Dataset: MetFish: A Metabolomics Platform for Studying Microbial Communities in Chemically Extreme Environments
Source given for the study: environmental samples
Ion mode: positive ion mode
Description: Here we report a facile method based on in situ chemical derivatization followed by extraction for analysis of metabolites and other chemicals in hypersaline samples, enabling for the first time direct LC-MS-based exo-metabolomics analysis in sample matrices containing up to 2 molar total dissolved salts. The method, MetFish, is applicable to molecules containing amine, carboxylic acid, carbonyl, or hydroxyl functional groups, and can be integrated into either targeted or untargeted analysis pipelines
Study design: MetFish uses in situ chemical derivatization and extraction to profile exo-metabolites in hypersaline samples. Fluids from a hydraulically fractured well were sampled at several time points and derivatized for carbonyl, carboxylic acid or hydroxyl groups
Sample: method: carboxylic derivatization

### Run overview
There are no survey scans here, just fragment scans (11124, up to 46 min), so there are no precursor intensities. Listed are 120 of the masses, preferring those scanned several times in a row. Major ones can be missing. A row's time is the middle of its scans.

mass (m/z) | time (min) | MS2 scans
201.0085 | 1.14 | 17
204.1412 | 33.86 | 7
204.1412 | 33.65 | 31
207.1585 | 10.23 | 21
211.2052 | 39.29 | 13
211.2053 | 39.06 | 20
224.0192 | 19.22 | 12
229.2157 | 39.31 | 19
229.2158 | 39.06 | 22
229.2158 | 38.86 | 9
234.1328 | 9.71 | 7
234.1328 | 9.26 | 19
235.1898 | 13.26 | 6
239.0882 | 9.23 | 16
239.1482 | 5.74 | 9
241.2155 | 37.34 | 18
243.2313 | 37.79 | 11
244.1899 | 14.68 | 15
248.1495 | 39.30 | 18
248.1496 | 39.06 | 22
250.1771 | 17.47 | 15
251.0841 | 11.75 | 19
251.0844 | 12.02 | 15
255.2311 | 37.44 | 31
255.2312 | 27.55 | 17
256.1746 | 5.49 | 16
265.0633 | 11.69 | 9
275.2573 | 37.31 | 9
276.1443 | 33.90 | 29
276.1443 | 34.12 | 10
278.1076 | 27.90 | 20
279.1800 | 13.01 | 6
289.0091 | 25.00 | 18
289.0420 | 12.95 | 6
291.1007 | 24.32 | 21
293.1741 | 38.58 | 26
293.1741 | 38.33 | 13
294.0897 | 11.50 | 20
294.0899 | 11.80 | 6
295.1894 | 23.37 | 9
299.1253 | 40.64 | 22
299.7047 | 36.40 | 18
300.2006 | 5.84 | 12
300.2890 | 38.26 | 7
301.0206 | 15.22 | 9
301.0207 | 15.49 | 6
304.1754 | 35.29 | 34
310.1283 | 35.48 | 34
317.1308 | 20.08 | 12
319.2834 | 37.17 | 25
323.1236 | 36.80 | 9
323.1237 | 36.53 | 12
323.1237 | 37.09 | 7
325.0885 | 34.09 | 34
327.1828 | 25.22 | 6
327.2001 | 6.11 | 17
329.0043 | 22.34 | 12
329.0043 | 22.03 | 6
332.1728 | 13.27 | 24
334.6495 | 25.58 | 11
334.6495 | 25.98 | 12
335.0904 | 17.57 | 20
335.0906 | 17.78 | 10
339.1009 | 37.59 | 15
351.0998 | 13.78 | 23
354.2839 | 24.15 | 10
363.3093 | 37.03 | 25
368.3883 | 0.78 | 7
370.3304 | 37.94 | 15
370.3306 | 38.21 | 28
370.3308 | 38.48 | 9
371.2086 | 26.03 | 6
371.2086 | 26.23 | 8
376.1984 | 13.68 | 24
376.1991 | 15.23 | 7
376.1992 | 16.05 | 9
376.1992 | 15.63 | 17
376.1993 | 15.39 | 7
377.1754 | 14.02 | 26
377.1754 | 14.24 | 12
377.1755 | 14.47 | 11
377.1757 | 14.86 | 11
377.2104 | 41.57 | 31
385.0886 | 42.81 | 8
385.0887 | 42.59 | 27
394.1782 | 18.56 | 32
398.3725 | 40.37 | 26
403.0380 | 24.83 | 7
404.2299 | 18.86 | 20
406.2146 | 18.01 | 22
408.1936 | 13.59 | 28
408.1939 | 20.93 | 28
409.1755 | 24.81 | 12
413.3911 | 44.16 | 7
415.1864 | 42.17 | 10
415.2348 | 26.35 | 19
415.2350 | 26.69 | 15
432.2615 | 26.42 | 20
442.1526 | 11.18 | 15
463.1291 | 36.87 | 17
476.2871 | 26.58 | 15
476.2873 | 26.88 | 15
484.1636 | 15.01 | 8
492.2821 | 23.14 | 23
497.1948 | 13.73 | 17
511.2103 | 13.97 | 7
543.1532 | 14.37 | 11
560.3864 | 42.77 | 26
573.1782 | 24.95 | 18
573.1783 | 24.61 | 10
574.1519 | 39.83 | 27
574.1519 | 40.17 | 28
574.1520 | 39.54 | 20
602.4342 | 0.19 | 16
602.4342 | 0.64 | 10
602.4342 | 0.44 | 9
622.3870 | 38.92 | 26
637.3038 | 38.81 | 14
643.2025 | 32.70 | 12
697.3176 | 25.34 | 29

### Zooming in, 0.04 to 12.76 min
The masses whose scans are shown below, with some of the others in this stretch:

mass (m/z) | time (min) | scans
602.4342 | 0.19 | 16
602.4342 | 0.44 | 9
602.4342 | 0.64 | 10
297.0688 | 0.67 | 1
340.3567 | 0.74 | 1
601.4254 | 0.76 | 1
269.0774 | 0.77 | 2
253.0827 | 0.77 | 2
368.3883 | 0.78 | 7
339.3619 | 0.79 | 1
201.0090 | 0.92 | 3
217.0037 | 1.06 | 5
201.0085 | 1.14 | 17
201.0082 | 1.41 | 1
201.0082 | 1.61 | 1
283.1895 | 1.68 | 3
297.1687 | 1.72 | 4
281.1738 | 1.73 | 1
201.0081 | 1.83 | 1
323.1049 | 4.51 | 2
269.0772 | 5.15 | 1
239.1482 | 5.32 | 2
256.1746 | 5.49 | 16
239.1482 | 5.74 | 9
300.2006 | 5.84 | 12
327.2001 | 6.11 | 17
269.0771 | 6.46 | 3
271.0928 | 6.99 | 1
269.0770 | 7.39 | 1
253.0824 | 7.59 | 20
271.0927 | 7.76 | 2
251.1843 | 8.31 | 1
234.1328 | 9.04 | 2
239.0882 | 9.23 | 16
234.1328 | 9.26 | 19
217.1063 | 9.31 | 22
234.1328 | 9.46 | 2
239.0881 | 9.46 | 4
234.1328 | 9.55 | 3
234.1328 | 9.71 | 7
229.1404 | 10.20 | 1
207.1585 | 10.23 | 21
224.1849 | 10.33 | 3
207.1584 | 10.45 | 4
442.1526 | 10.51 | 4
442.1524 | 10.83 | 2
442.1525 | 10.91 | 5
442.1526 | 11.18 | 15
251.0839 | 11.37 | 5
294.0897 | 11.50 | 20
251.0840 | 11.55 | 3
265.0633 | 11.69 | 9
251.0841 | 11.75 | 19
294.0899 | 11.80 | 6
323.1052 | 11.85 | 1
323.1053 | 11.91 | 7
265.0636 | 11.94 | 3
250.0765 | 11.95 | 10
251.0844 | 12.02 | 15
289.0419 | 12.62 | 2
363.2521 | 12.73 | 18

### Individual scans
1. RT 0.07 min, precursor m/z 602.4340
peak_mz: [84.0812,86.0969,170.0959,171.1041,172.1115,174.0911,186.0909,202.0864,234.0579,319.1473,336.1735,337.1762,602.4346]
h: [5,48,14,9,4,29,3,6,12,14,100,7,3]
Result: Fragments: 336.1735 C17H26N3O2S+, 174.0911 C11H12NO+, 86.0969 C5H12N+. C35H60N3O3S+; most likely C35H59N3O3S as [M+H]+. No structure assigned.
Ranked candidates for C35H59N3O3S [M+H]+: CCCCCCCCCCCCCCCCCC(=O)NCCCCCNS(=O)(=O)c1cccc2c(N(C)C)cccc12 (in silico) 21% | none of these 79%

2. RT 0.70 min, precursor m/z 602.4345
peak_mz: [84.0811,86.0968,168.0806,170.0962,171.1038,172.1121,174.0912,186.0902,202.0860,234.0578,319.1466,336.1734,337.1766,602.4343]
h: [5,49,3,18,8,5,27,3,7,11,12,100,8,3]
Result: C35H60N3O3S+; most likely C35H59N3O3S as [M+H]+. No structure assigned. Class: Naphthalenes.
Ranked candidates for C35H59N3O3S [M+H]+: CCCCCCCCCCCCCCCCCC(=O)NCCCCCNS(=O)(=O)c1cccc2c(N(C)C)cccc12 (in silico) 21% | none of these 79%

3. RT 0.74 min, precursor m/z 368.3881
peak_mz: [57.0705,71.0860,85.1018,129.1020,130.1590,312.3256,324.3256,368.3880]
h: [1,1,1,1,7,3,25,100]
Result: Tentative composition C24H50NO+.
Ranked candidates for C24H49NO [M+H]+: N,N-dibutylhexadecanamide, CCCCCCCCCCCCCCCC(=O)N(CCCC)CCCC 16% | CCCCCCCCCCCCCCCC(=O)N(CC(C)C)CC(C)C (in silico) 3% | none of these 81%

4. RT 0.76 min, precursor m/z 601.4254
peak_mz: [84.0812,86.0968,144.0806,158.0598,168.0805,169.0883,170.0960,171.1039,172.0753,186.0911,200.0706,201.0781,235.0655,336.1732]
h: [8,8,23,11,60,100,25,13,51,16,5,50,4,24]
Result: Fragments with one fitting formula: 144.0806 C10H10N+, 86.0968 C5H12N+, 84.0812 C5H10N+. Formula: undetermined. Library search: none.

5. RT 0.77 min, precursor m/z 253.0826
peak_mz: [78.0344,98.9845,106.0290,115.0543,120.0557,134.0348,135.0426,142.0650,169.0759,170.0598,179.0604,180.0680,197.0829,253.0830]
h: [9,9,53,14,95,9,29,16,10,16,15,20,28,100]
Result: C12H9N6O+; most likely C12H8N6O as [M+H]+. No structure assigned. Class: Benzotriazoles.
Ranked candidates for C12H8N6O [M+H]+: 1-(benzotriazol-1-yloxy)benzotriazole, c1ccc2c(c1)nnn2On1nnc2ccccc21 18% | 5-(2H-benzotriazol-5-yloxy)-2H-benzotriazole, c1cc2n[nH]nc2cc1Oc1ccc2n[nH]nc2c1 5% | none of these 77%

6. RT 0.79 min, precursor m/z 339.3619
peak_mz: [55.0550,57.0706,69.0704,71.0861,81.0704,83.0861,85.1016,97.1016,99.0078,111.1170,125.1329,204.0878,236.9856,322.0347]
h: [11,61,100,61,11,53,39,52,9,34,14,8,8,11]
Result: Assigned product ions: 97.1016 C7H13+, 85.1016 C6H13+, 83.0861 C6H11+, 71.0861 C5H11+, 69.0704 C5H9+, 57.0706 C4H9+. Tentatively the lipid FOH 23:1 (C23H46O, [M+H]+).

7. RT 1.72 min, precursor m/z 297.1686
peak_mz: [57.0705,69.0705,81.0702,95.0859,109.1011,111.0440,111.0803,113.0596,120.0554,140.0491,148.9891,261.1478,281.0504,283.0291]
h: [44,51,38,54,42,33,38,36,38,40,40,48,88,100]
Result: Neutral losses: 2 H2O to 261.1478. Tentative composition C16H25O5+.

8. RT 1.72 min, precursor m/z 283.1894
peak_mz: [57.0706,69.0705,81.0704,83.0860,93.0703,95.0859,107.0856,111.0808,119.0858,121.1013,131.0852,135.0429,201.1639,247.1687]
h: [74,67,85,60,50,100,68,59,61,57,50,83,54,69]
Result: The ion is C16H27O4+.

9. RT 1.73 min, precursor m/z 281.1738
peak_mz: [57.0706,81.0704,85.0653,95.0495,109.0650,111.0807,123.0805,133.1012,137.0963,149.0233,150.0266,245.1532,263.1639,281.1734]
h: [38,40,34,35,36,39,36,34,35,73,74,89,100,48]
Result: The ion is C16H25O4+.

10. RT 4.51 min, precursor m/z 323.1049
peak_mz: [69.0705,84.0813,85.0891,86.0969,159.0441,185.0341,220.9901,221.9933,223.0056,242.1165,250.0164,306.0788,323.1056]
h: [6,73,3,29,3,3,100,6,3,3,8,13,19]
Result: C15H19N2O4S+; most likely C15H18N2O4S as [M+H]+. No structure assigned.

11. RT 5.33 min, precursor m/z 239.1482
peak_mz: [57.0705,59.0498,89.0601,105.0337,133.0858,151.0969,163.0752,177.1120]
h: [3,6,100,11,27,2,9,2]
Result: The ion is C10H23O6+. Class: Organooxygen compounds.

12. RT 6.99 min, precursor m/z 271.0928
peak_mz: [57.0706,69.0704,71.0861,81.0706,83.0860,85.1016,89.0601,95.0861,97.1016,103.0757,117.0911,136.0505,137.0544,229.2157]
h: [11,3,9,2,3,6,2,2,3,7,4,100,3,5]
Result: The ion is C12H11N6O2+. This ion alone may not settle the call.

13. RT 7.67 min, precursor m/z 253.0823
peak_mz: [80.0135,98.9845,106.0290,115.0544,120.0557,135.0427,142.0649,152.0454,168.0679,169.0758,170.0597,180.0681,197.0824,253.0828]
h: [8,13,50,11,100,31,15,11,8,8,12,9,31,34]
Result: Assigned product ions: 197.0824 C11H9N4+, 120.0557 C6H6N3+, 106.0290 C6H4NO+, 80.0135 C4H2NO+. C12H9N6O+; most likely C12H8N6O as [M+H]+. No structure assigned. Class: Benzotriazoles.
Ranked candidates for C12H8N6O [M+H]+: 1-(benzotriazol-1-yloxy)benzotriazole, c1ccc2c(c1)nnn2On1nnc2ccccc21 25% | 5-(2H-benzotriazol-5-yloxy)-2H-benzotriazole, c1cc2n[nH]nc2cc1Oc1ccc2n[nH]nc2c1 5% | none of these 70%

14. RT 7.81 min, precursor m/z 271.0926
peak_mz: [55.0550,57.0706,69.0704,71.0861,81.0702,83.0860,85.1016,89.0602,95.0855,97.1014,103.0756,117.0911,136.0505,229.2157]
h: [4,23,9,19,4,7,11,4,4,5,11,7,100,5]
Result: The ion is C12H11N6O2+. This ion alone may not settle the call.

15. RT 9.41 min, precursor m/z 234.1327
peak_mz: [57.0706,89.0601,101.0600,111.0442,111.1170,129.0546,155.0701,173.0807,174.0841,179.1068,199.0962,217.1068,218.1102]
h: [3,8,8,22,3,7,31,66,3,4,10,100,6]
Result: The ion is C10H20NO5+.

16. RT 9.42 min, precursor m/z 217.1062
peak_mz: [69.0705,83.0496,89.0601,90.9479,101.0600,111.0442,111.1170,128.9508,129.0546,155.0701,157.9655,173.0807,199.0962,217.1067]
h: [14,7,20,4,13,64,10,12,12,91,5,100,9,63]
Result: The ion is C10H17O5+.

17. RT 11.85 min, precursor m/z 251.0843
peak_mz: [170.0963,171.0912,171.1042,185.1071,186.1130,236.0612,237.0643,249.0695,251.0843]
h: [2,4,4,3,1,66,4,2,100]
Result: Likely Dansylamide, CN(C)c1cccc2c(S(N)(=O)=O)cccc12 (C12H14N2O2S, [M+H]+). Class: Naphthalenes.
Ranked candidates for C12H14N2O2S [M+H]+: Dansylamide, CN(C)c1cccc2c(S(N)(=O)=O)cccc12 78% | none of these 22%

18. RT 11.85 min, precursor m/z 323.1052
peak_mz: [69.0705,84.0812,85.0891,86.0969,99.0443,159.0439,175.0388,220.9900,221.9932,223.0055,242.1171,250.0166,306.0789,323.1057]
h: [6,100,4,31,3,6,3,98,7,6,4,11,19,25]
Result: C15H19N2O4S+; most likely C15H18N2O4S as [M+H]+. No structure assigned.

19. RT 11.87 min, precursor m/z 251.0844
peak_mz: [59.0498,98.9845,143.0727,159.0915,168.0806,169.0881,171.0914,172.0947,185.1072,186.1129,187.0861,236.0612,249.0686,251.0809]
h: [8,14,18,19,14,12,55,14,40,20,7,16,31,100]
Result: [M+H]+ of C12H14N2O2S; best candidate, uncertain: Dansylamide, CN(C)c1cccc2c(S(N)(=O)=O)cccc12. Class: Naphthalenes. A better scan would help confirm this.
Ranked candidates for C12H14N2O2S [M+H]+: Dansylamide, CN(C)c1cccc2c(S(N)(=O)=O)cccc12 69% | none of these 31%

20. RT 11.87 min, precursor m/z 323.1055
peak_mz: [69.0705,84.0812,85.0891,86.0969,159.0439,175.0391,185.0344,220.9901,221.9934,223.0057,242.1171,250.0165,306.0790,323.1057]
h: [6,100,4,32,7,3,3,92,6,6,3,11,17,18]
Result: Fragments: 86.0969 C5H12N+, 84.0812 C5H10N+. C15H19N2O4S+; most likely C15H18N2O4S as [M+H]+. No structure assigned.

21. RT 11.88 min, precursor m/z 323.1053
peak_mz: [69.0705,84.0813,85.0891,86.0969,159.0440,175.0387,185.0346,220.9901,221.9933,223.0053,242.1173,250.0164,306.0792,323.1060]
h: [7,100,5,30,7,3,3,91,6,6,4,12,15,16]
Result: Neutral losses: NH3 to 306.0792. C15H19N2O4S+; most likely C15H18N2O4S as [M+H]+. No structure assigned.

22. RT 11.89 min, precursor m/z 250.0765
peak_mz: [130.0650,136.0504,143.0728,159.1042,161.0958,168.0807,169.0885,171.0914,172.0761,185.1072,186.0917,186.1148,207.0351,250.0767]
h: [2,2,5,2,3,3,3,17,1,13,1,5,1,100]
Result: Fragments with one fitting formula: 171.0914 C11H11N2+. Formula: undetermined. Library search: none.

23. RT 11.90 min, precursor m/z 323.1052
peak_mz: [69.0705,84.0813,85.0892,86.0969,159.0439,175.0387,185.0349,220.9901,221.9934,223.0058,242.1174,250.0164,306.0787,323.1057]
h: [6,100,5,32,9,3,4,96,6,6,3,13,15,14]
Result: Peaks explained: 306.0787 C15H16NO4S+, 250.0164 C11H8NO4S+, 86.0969 C5H12N+, 84.0813 C5H10N+. C15H19N2O4S+; most likely C15H18N2O4S as [M+H]+. No structure assigned.

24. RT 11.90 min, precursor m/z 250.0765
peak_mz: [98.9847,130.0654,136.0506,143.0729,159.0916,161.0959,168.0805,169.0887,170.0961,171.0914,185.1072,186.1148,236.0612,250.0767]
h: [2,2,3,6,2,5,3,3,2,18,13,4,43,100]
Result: Fragments with one fitting formula: 171.0914 C11H11N2+, 170.0961 C12H12N+. Formula: undetermined. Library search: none.

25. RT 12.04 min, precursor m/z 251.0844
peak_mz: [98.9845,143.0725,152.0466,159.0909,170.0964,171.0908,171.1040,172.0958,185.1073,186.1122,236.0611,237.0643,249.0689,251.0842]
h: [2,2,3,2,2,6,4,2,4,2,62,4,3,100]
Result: Likely Dansylamide, CN(C)c1cccc2c(S(N)(=O)=O)cccc12 (C12H14N2O2S, [M+H]+). Class: Naphthalenes.
Ranked candidates for C12H14N2O2S [M+H]+: Dansylamide, CN(C)c1cccc2c(S(N)(=O)=O)cccc12 76% | none of these 24%

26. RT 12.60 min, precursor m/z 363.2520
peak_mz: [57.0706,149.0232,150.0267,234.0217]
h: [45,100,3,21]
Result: [M+H]+ of C22H34O4; a weak lead is Diheptyl phthalate, CCCCCCCOC(=O)c1ccccc1C(=O)OCCCCCCC or something close to it. Class: Benzene and substituted derivatives.

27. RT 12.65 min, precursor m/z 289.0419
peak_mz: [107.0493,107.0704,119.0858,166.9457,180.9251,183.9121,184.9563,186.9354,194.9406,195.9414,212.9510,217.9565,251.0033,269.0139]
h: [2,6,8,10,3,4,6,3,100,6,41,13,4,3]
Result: Likely inorganic or metal-containing ion.

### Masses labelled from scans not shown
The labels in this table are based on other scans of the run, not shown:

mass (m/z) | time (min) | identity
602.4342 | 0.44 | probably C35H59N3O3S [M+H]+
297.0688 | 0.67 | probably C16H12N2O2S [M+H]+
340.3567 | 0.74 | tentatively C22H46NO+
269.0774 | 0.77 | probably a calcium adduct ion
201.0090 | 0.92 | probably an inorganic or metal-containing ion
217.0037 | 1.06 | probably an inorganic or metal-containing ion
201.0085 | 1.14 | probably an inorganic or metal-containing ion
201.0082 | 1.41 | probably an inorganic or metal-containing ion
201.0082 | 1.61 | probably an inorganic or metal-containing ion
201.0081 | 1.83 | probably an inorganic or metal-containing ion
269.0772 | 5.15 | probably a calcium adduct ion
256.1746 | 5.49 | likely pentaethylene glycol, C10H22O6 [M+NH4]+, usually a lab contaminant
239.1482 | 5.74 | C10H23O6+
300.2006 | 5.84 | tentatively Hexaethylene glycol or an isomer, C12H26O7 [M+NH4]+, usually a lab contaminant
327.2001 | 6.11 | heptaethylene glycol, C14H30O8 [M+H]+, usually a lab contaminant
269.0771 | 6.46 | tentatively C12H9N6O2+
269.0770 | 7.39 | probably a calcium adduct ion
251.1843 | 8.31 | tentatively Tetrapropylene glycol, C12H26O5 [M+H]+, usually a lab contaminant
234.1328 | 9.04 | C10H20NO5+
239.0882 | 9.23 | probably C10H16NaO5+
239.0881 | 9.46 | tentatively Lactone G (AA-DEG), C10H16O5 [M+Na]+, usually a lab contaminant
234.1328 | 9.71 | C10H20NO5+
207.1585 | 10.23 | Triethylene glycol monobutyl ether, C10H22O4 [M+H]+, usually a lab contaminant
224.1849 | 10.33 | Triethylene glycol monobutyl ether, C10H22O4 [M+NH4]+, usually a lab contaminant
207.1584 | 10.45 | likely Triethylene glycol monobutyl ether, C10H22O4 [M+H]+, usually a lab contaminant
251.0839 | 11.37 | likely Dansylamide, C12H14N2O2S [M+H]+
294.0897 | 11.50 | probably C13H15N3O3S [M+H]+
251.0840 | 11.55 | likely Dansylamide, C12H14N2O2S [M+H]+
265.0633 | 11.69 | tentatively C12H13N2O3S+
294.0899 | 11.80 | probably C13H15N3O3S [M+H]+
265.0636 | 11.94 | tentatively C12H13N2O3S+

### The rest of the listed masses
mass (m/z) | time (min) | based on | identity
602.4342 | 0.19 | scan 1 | probably C35H59N3O3S [M+H]+
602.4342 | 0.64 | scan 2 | probably C35H59N3O3S [M+H]+
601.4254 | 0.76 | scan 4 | unlabelled
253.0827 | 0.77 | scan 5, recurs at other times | probably C12H8N6O [M+H]+ (perhaps background, or a peak's tail)
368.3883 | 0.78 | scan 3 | tentatively C24H50NO+
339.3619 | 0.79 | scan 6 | tentatively FOH 23:1, C23H46O [M+H]+
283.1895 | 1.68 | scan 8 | C16H27O4+
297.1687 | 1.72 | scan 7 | tentatively C16H25O5+
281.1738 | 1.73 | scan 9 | C16H25O4+
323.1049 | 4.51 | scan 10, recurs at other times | probably C15H18N2O4S [M+H]+ (perhaps background, or a peak's tail)
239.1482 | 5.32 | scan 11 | C10H23O6+
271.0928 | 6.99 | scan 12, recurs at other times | probably C12H11N6O2+ (perhaps background, or a peak's tail)
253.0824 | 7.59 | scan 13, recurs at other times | probably C12H8N6O [M+H]+ (perhaps background, or a peak's tail)
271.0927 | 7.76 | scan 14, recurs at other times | probably C12H11N6O2+ (perhaps background, or a peak's tail)
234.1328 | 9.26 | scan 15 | C10H20NO5+
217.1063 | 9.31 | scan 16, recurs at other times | C10H17O5+ (perhaps background, or a peak's tail)
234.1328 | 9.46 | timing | probably [M+NH4]+ of the molecule that gives 239.0881 (tentatively Lactone G (AA-DEG)), usually a lab contaminant
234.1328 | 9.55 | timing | probably [M+NH4]+ of the molecule that gives 239.0881 (tentatively Lactone G (AA-DEG)), usually a lab contaminant
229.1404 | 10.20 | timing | probably [M+Na]+ of the molecule that gives 207.1585 (Triethylene glycol monobutyl ether), usually a lab contaminant
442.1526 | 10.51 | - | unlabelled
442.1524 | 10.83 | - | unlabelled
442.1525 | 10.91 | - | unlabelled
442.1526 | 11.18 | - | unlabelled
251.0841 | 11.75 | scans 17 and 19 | likely Dansylamide, C12H14N2O2S [M+H]+
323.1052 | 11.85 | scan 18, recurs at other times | probably C15H18N2O4S [M+H]+ (perhaps background, or a peak's tail)
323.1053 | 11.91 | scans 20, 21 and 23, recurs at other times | probably C15H18N2O4S [M+H]+ (perhaps background, or a peak's tail)
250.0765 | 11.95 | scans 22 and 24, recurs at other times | unlabelled (perhaps background, or a peak's tail)
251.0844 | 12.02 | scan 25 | likely Dansylamide, C12H14N2O2S [M+H]+
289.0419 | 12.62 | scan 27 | probably an inorganic or metal-containing ion
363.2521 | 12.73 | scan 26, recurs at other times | tentatively Diheptyl phthalate or an isomer, C22H34O4 [M+H]+, usually a lab contaminant (perhaps background, or a peak's tail)

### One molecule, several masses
- At 9.46 min, 3 masses probably come from one molecule, tentatively Lactone G (AA-DEG) (C10H16O5), usually a lab contaminant: 239.0881 [M+Na]+, 234.1328 [M+NH4]+ and 234.1328 [M+NH4]+.
- At 10.23 min, 2 masses probably come from one molecule, Triethylene glycol monobutyl ether (C10H22O4), usually a lab contaminant: 207.1585 [M+H]+ and 229.1404 [M+Na]+.